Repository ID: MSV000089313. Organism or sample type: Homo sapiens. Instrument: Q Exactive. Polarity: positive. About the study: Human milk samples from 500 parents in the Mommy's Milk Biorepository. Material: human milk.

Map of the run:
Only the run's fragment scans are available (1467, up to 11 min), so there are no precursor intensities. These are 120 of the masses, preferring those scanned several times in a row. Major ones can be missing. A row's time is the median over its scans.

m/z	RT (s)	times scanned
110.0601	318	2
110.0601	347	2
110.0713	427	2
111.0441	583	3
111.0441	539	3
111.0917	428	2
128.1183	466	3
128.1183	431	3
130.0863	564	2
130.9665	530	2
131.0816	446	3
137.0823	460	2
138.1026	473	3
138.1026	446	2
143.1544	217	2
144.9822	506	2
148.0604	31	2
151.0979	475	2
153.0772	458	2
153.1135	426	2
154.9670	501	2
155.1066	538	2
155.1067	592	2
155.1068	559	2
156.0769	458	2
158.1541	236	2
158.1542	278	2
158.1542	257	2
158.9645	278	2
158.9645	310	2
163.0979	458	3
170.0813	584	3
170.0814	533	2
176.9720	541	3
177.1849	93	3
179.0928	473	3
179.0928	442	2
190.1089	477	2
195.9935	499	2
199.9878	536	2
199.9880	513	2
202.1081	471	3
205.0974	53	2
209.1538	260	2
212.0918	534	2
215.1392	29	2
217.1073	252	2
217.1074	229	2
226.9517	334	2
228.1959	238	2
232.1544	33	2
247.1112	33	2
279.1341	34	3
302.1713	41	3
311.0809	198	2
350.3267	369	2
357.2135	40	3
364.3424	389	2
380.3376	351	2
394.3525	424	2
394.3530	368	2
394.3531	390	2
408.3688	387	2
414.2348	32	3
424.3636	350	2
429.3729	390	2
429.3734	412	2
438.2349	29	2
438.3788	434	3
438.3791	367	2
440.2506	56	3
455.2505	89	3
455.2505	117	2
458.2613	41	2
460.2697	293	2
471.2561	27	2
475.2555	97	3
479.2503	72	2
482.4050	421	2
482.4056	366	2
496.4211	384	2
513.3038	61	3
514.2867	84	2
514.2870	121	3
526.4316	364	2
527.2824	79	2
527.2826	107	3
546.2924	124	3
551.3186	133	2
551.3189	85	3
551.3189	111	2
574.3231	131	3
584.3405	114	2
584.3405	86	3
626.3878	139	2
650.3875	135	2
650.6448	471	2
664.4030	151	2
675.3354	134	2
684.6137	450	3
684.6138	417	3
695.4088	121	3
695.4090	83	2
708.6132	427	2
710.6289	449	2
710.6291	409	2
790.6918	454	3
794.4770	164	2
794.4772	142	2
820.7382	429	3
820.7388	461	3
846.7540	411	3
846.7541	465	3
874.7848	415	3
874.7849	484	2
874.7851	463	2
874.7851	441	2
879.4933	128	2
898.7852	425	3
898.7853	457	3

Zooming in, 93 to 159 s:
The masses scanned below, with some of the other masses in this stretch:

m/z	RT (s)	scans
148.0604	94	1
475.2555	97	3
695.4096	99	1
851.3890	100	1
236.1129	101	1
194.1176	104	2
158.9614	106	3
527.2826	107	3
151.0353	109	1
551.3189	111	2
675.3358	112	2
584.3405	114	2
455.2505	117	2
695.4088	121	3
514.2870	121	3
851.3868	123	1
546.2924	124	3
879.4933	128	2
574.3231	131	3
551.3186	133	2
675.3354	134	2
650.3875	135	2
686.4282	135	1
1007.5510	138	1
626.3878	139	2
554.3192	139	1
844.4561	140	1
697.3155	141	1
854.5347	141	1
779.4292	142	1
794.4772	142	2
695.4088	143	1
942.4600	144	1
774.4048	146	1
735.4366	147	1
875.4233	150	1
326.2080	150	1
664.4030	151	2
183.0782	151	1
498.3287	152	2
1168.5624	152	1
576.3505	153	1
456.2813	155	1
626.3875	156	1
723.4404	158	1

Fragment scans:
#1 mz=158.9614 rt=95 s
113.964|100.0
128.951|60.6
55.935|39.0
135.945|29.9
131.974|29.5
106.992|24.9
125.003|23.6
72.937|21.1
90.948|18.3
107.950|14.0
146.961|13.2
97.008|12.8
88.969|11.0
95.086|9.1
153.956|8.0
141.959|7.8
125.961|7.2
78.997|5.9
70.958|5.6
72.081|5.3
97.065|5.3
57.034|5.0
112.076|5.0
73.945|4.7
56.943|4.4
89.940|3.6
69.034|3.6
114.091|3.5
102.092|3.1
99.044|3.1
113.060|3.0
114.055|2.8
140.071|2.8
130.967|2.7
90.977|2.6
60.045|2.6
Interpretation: Likely salt cluster ion.

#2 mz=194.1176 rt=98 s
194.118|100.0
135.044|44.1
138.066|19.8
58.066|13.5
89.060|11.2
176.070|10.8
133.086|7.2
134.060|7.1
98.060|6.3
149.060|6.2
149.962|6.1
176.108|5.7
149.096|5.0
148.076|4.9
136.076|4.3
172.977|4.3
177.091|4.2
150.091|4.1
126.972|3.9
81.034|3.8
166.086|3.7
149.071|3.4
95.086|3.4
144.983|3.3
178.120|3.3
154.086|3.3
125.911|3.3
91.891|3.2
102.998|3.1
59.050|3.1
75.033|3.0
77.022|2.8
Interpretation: Ion C11H16NO2+, likely [M+H]+ of C11H15NO2; structure open.
Peak assignments:
  194.118: C11H16NO2+ precursor
  177.091: C11H13O2+ (NH3 lost)
  176.108: C11H14NO+ (H2O lost)
  166.086: C9H12NO2+ (C2H4 lost)
  154.086: C8H12NO2+ (C3H4 lost)
  150.091: C9H12NO+ (C2H4O lost)
  149.096: C10H13O+ (CH3NO lost)
  149.060: C9H9O2+ (C2H7N lost)
  148.076: C9H10NO+ (C2H6O lost)
  136.076: C8H10NO+ (C3H6O lost)
  135.044: C8H7O2+ (C3H9N lost)
  134.060: C8H8NO+ (C3H8O lost)
  98.060: C5H8NO+ (C6H8O lost)
  95.086: C7H11+ (C4H5NO2 lost)
  81.034: C5H5O+
  59.050: C3H7O+
  58.066: C3H8N+

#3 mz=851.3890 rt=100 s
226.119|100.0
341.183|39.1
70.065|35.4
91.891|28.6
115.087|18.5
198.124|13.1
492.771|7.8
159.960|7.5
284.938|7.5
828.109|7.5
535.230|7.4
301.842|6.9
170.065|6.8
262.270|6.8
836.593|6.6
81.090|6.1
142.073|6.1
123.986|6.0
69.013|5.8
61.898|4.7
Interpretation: By mass alone: 115.087 C5H11N2O+, 70.065 C4H8N+. Possible markers: 70.065 (proline immonium).

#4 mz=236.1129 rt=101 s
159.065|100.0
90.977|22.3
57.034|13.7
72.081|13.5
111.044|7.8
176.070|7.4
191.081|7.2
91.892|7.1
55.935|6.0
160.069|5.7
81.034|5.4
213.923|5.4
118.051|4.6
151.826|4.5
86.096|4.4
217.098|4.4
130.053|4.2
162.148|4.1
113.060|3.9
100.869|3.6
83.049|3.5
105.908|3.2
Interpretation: [M+NH4]+ of C9H14O6, probably triacetin, CC(=O)OCC(COC(C)=O)OC(C)=O.
Ranked candidates for C9H14O6 [M+NH4]+:
  triacetin, CC(=O)OCC(COC(C)=O)OC(C)=O, p=0.84
  not listed, p=0.16
Peak assignments:
  159.065: C7H11O4+ (C2H7NO2 lost)
  111.044: C6H7O2+
  81.034: C5H5O+
  57.034: C3H5O+

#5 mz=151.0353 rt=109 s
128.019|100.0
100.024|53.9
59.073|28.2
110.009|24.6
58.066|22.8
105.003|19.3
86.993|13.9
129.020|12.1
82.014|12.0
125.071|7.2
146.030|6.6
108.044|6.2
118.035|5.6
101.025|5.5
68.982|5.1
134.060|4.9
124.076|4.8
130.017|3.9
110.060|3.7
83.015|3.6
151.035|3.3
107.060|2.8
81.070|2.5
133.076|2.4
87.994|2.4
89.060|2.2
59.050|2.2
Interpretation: Reads as magnesium adduct ion (MgC5H7N2O2+). A better scan would help confirm this.

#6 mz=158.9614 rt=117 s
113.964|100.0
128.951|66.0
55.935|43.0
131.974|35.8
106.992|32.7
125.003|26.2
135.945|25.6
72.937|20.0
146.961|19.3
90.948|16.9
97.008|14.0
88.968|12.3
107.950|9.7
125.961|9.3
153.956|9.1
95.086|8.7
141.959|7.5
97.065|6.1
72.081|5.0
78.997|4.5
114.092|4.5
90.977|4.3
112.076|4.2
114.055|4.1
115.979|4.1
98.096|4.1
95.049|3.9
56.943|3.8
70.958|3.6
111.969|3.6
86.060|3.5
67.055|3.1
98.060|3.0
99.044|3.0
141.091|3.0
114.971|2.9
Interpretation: Likely salt cluster ion.

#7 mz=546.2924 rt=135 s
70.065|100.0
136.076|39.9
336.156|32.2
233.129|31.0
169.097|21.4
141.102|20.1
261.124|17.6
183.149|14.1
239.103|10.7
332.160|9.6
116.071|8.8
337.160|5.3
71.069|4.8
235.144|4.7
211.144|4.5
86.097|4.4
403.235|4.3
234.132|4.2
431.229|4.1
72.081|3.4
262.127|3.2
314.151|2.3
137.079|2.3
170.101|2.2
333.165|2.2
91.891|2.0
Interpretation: Ion C27H40N5O7+, likely [M+H]+ of C27H39N5O7; structure open. Likely class: Polypeptides.
Peak assignments:
  431.229: C22H31N4O5+
  403.235: C21H31N4O4+
  336.156: C16H22N3O5+
  332.160: C17H22N3O4+
  261.124: C14H17N2O3+
  239.103: C11H15N2O4+
  235.144: C13H19N2O2+
  233.129: C13H17N2O2+
  211.144: C11H19N2O2+
  183.149: C10H19N2O+
  169.097: C8H13N2O2+
  141.102: C7H13N2O+
  136.076: C8H10NO+
  116.071: C5H10NO2+
  86.097: C5H12N+
  70.065: C4H8N+

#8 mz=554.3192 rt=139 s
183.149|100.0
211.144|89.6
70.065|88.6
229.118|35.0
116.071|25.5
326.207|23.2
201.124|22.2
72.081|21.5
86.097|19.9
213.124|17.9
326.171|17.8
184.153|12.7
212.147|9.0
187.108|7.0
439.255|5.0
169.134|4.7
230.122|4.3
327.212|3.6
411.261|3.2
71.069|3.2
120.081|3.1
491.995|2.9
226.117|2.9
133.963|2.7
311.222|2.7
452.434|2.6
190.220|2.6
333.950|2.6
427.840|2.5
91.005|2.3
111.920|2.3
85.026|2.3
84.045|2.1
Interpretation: Ion C26H44N5O8+, likely [M+H]+ of C26H43N5O8; structure open. Likely class: Polypeptides.
Peak assignments:
  439.255: C21H35N4O6+
  326.207: C16H28N3O4+
  326.171: C15H24N3O5+
  229.118: C10H17N2O4+
  213.124: C10H17N2O3+
  211.144: C11H19N2O2+
  201.124: C9H17N2O3+
  187.108: C8H15N2O3+
  183.149: C10H19N2O+
  169.134: C9H17N2O+
  116.071: C5H10NO2+
  86.097: C5H12N+
  72.081: C4H10N+
  70.065: C4H8N+

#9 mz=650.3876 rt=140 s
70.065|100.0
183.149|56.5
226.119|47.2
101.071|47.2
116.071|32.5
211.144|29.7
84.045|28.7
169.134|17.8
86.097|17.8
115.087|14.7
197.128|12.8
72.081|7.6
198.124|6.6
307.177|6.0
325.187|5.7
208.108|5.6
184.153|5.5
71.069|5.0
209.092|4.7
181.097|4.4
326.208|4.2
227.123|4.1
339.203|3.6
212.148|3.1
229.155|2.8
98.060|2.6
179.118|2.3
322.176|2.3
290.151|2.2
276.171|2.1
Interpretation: Ion formula C31H52N7O8+; adduct and structure open.
Peak assignments:
  326.208: C16H28N3O4+
  325.187: C15H25N4O4+
  307.177: C15H23N4O3+
  226.119: C10H16N3O3+
  211.144: C11H19N2O2+
  209.092: C10H13N2O3+
  208.108: C10H14N3O2+
  198.124: C9H16N3O2+
  197.128: C10H17N2O2+
  183.149: C10H19N2O+
  181.097: C9H13N2O2+
  169.134: C9H17N2O+
  116.071: C5H10NO2+
  115.087: C5H11N2O+
  101.071: C4H9N2O+
  86.097: C5H12N+
  84.045: C4H6NO+
  72.081: C4H10N+
  70.065: C4H8N+

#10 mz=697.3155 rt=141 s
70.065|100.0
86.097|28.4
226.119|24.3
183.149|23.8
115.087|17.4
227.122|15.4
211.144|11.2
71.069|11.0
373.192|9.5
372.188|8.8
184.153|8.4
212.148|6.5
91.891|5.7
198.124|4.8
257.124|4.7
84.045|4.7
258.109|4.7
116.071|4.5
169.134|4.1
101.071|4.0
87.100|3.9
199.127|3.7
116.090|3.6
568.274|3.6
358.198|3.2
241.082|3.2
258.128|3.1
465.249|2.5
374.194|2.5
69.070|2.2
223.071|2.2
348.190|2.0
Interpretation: By mass alone: 115.087 C5H11N2O+, 86.097 C5H12N+, 70.065 C4H8N+. Possible markers: 86.097 (leucine or isoleucine immonium), 70.065 (proline immonium).

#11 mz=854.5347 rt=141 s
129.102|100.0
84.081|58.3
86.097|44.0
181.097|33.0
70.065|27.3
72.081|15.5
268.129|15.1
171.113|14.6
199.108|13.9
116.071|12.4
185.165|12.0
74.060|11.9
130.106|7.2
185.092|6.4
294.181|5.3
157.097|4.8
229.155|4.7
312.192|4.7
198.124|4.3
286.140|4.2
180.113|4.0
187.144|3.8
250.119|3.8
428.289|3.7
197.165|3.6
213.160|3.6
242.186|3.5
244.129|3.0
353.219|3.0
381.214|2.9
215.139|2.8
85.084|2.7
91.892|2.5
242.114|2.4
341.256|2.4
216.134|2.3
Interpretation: By mass alone: 171.113 C8H15N2O2+, 129.102 C6H13N2O+, 116.071 C5H10NO2+, 86.097 C5H12N+, 84.081 C5H10N+, 74.060 C3H8NO+, 72.081 C4H10N+, 70.065 C4H8N+. Possible markers: 86.097 (leucine or isoleucine immonium), 84.081 (lysine or pipecolate immonium), 70.065 (proline immonium).

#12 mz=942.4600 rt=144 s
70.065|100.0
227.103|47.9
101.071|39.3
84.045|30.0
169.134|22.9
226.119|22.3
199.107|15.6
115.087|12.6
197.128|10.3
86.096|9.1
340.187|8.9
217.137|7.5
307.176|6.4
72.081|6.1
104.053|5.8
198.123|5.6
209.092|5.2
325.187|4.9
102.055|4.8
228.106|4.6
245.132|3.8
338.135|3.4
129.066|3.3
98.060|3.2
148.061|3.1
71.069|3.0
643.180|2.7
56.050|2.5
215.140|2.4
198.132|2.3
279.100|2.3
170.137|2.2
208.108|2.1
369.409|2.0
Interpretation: By mass alone: 169.134 C9H17N2O+, 115.087 C5H11N2O+, 101.071 C4H9N2O+, 86.096 C5H12N+, 84.045 C4H6NO+, 72.081 C4H10N+, 70.065 C4H8N+. Possible markers: 84.045 (glutamate or glutamine fragment), 70.065 (proline immonium).

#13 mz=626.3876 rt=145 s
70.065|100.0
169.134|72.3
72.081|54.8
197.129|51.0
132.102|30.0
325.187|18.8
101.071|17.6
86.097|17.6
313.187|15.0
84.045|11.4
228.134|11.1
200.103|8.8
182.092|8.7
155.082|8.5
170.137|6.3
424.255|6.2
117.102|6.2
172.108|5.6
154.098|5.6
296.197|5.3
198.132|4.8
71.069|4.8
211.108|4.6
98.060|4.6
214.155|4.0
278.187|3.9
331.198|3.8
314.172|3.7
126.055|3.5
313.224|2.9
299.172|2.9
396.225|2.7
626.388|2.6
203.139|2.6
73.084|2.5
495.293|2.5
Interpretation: Ion C29H52N7O8+, likely [M+H]+ of C29H51N7O8; structure open. Likely class: Carboxylic acids and derivatives.
Peak assignments:
  626.388: C29H52N7O8+ precursor
  424.255: C20H34N5O5+
  325.187: C15H25N4O4+
  313.187: C14H25N4O4+
  296.197: C15H26N3O3+
  228.134: C10H18N3O3+
  214.155: C10H20N3O2+
  211.108: C10H15N2O3+
  200.103: C8H14N3O3+
  197.129: C10H17N2O2+
  182.092: C8H12N3O2+
  172.108: C7H14N3O2+
  169.134: C9H17N2O+
  155.082: C7H11N2O2+
  154.098: C7H12N3O+
  132.102: C6H14NO2+
  117.102: C5H13N2O+
  101.071: C4H9N2O+
  98.060: C5H8NO+
  86.097: C5H12N+
  84.045: C4H6NO+
  72.081: C4H10N+
  70.065: C4H8N+

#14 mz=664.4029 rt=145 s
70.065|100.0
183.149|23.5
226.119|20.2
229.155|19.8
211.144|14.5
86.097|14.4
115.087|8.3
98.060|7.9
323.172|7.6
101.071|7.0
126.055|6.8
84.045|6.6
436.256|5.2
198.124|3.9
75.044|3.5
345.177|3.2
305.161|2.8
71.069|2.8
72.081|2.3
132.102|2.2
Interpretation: Ion C32H54N7O8+, likely [M+H]+ of C32H53N7O8; structure open. Likely class: Polypeptides.
Peak assignments:
  436.256: C21H34N5O5+
  323.172: C15H23N4O4+
  229.155: C11H21N2O3+
  226.119: C10H16N3O3+
  211.144: C11H19N2O2+
  183.149: C10H19N2O+
  126.055: C6H8NO2+
  115.087: C5H11N2O+
  101.071: C4H9N2O+
  98.060: C5H8NO+
  86.097: C5H12N+
  84.045: C4H6NO+
  70.065: C4H8N+

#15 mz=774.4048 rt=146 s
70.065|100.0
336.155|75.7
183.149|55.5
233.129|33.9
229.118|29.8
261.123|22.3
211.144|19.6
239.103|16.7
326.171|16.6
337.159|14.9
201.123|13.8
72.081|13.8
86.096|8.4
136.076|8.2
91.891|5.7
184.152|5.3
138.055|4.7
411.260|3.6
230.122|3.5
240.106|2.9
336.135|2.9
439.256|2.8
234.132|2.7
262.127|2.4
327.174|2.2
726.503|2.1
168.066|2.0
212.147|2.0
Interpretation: Ion C37H56N7O11+, likely [M+H]+ of C37H55N7O11; structure open.
Peak assignments:
  336.155: C16H22N3O5+
  326.171: C15H24N3O5+
  261.123: C14H17N2O3+
  239.103: C11H15N2O4+
  233.129: C13H17N2O2+
  229.118: C10H17N2O4+
  211.144: C11H19N2O2+
  201.123: C9H17N2O3+
  183.149: C10H19N2O+
  138.055: C7H8NO2+
  136.076: C8H10NO+
  86.096: C5H12N+
  72.081: C4H10N+
  70.065: C4H8N+

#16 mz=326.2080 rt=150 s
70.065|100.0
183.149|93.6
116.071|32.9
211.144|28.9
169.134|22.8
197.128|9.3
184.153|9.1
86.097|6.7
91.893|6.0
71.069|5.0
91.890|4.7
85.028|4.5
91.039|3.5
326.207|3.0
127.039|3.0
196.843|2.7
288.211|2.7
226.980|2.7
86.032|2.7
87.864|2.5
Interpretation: Ion C16H28N3O4+, likely [M+H]+ of C16H27N3O4; structure open. Likely class: Carboxylic acids and derivatives.
Ranked candidates for C16H27N3O4 [M+H]+:
  Pro-Leu-Pro, CC(C)CC(NC(=O)C1CCCN1)C(=O)N1CCCC1C(=O)O, p=0.21
  Pro-Ile-Pro, CCC(C)C(NC(=O)C1CCCN1)C(=O)N1CCCC1C(=O)O, p=0.18
  not listed, p=0.61
Peak assignments:
  326.207: C16H28N3O4+ precursor
  211.144: C11H19N2O2+
  197.128: C10H17N2O2+
  183.149: C10H19N2O+
  169.134: C9H17N2O+
  116.071: C5H10NO2+
  86.097: C5H12N+
  85.028: C4H5O2+
  70.065: C4H8N+

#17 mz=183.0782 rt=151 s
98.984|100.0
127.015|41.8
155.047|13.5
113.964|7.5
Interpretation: [M+H]+ of C6H15O4P: Triethyl phosphate, CCOP(=O)(OCC)OCC.
Ranked candidates for C6H15O4P [M+H]+:
  Triethyl phosphate, CCOP(=O)(OCC)OCC, p=0.98
  not listed, p=0.02
Peak assignments:
  155.047: C4H12O4P+ (C2H4 lost)
  127.015: C2H8O4P+ (C4H8 lost)
  98.984: H4O4P+ (C6H12 lost)

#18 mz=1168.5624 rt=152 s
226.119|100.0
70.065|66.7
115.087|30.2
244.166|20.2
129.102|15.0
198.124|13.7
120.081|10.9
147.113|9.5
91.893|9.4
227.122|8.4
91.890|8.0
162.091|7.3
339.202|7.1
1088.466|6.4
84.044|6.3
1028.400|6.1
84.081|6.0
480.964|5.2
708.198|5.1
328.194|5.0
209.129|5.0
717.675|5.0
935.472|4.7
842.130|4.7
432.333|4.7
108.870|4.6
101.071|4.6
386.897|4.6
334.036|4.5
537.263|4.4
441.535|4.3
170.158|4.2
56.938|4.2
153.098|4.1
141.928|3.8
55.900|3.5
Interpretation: By mass alone: 147.113 C6H15N2O2+, 129.102 C6H13N2O+, 120.081 C8H10N+, 115.087 C5H11N2O+, 84.081 C5H10N+, 84.044 C4H6NO+, 70.065 C4H8N+. Possible markers: 70.065 (proline immonium).

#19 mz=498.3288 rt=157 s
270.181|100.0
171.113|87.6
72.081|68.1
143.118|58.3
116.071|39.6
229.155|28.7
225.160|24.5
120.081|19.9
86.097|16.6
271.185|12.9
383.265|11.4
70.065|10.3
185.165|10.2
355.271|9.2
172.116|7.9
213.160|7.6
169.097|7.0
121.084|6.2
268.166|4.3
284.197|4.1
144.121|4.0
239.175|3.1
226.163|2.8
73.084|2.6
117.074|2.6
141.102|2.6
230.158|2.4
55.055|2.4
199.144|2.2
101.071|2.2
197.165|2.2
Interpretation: Ion C24H44N5O6+, likely [M+H]+ of C24H43N5O6; structure open.
Peak assignments:
  383.265: C19H35N4O4+
  355.271: C18H35N4O3+
  284.197: C14H26N3O3+
  270.181: C13H24N3O3+
  268.166: C13H22N3O3+
  229.155: C11H21N2O3+
  225.160: C12H21N2O2+
  213.160: C11H21N2O2+
  185.165: C10H21N2O+
  171.113: C8H15N2O2+
  169.097: C8H13N2O2+
  143.118: C7H15N2O+
  120.081: C8H10N+
  116.071: C5H10NO2+
  86.097: C5H12N+
  72.081: C4H10N+
  70.065: C4H8N+

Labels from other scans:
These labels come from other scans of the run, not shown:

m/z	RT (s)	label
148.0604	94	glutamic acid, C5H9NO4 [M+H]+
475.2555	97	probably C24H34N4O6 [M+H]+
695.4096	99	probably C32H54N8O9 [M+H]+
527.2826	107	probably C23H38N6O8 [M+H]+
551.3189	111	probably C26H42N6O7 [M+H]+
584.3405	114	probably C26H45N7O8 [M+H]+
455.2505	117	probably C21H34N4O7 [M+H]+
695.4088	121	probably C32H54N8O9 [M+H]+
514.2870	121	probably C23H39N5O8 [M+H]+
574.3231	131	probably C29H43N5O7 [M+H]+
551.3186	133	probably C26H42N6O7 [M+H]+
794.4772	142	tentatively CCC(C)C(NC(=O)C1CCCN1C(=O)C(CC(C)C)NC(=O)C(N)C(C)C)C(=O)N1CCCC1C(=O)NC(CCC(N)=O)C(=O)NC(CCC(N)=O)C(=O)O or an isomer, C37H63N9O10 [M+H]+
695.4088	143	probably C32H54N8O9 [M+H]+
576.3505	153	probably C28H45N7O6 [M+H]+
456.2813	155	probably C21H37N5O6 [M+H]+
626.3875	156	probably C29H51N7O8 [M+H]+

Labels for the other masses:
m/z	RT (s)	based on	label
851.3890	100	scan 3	unknown
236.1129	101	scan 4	likely triacetin, C9H14O6 [M+NH4]+
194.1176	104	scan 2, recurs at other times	probably C11H15NO2 [M+H]+ (perhaps background, or a peak's tail)
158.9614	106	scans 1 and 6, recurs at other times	probably a salt cluster ion (perhaps background, or a peak's tail)
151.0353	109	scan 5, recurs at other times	probably a magnesium adduct ion (perhaps background, or a peak's tail)
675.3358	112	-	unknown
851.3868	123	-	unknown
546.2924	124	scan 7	probably C27H39N5O7 [M+H]+
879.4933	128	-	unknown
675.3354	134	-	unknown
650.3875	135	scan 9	C31H52N7O8+
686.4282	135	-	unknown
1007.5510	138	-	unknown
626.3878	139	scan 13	probably C29H51N7O8 [M+H]+
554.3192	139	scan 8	probably C26H43N5O8 [M+H]+
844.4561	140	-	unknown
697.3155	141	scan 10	unknown
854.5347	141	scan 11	unknown
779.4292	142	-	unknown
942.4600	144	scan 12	unknown
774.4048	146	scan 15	probably C37H55N7O11 [M+H]+
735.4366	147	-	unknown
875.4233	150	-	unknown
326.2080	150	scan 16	probably C16H27N3O4 [M+H]+
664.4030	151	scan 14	probably C32H53N7O8 [M+H]+
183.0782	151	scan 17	Triethyl phosphate, C6H15O4P [M+H]+, usually a lab contaminant
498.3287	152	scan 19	probably C24H43N5O6 [M+H]+
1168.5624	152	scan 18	unknown
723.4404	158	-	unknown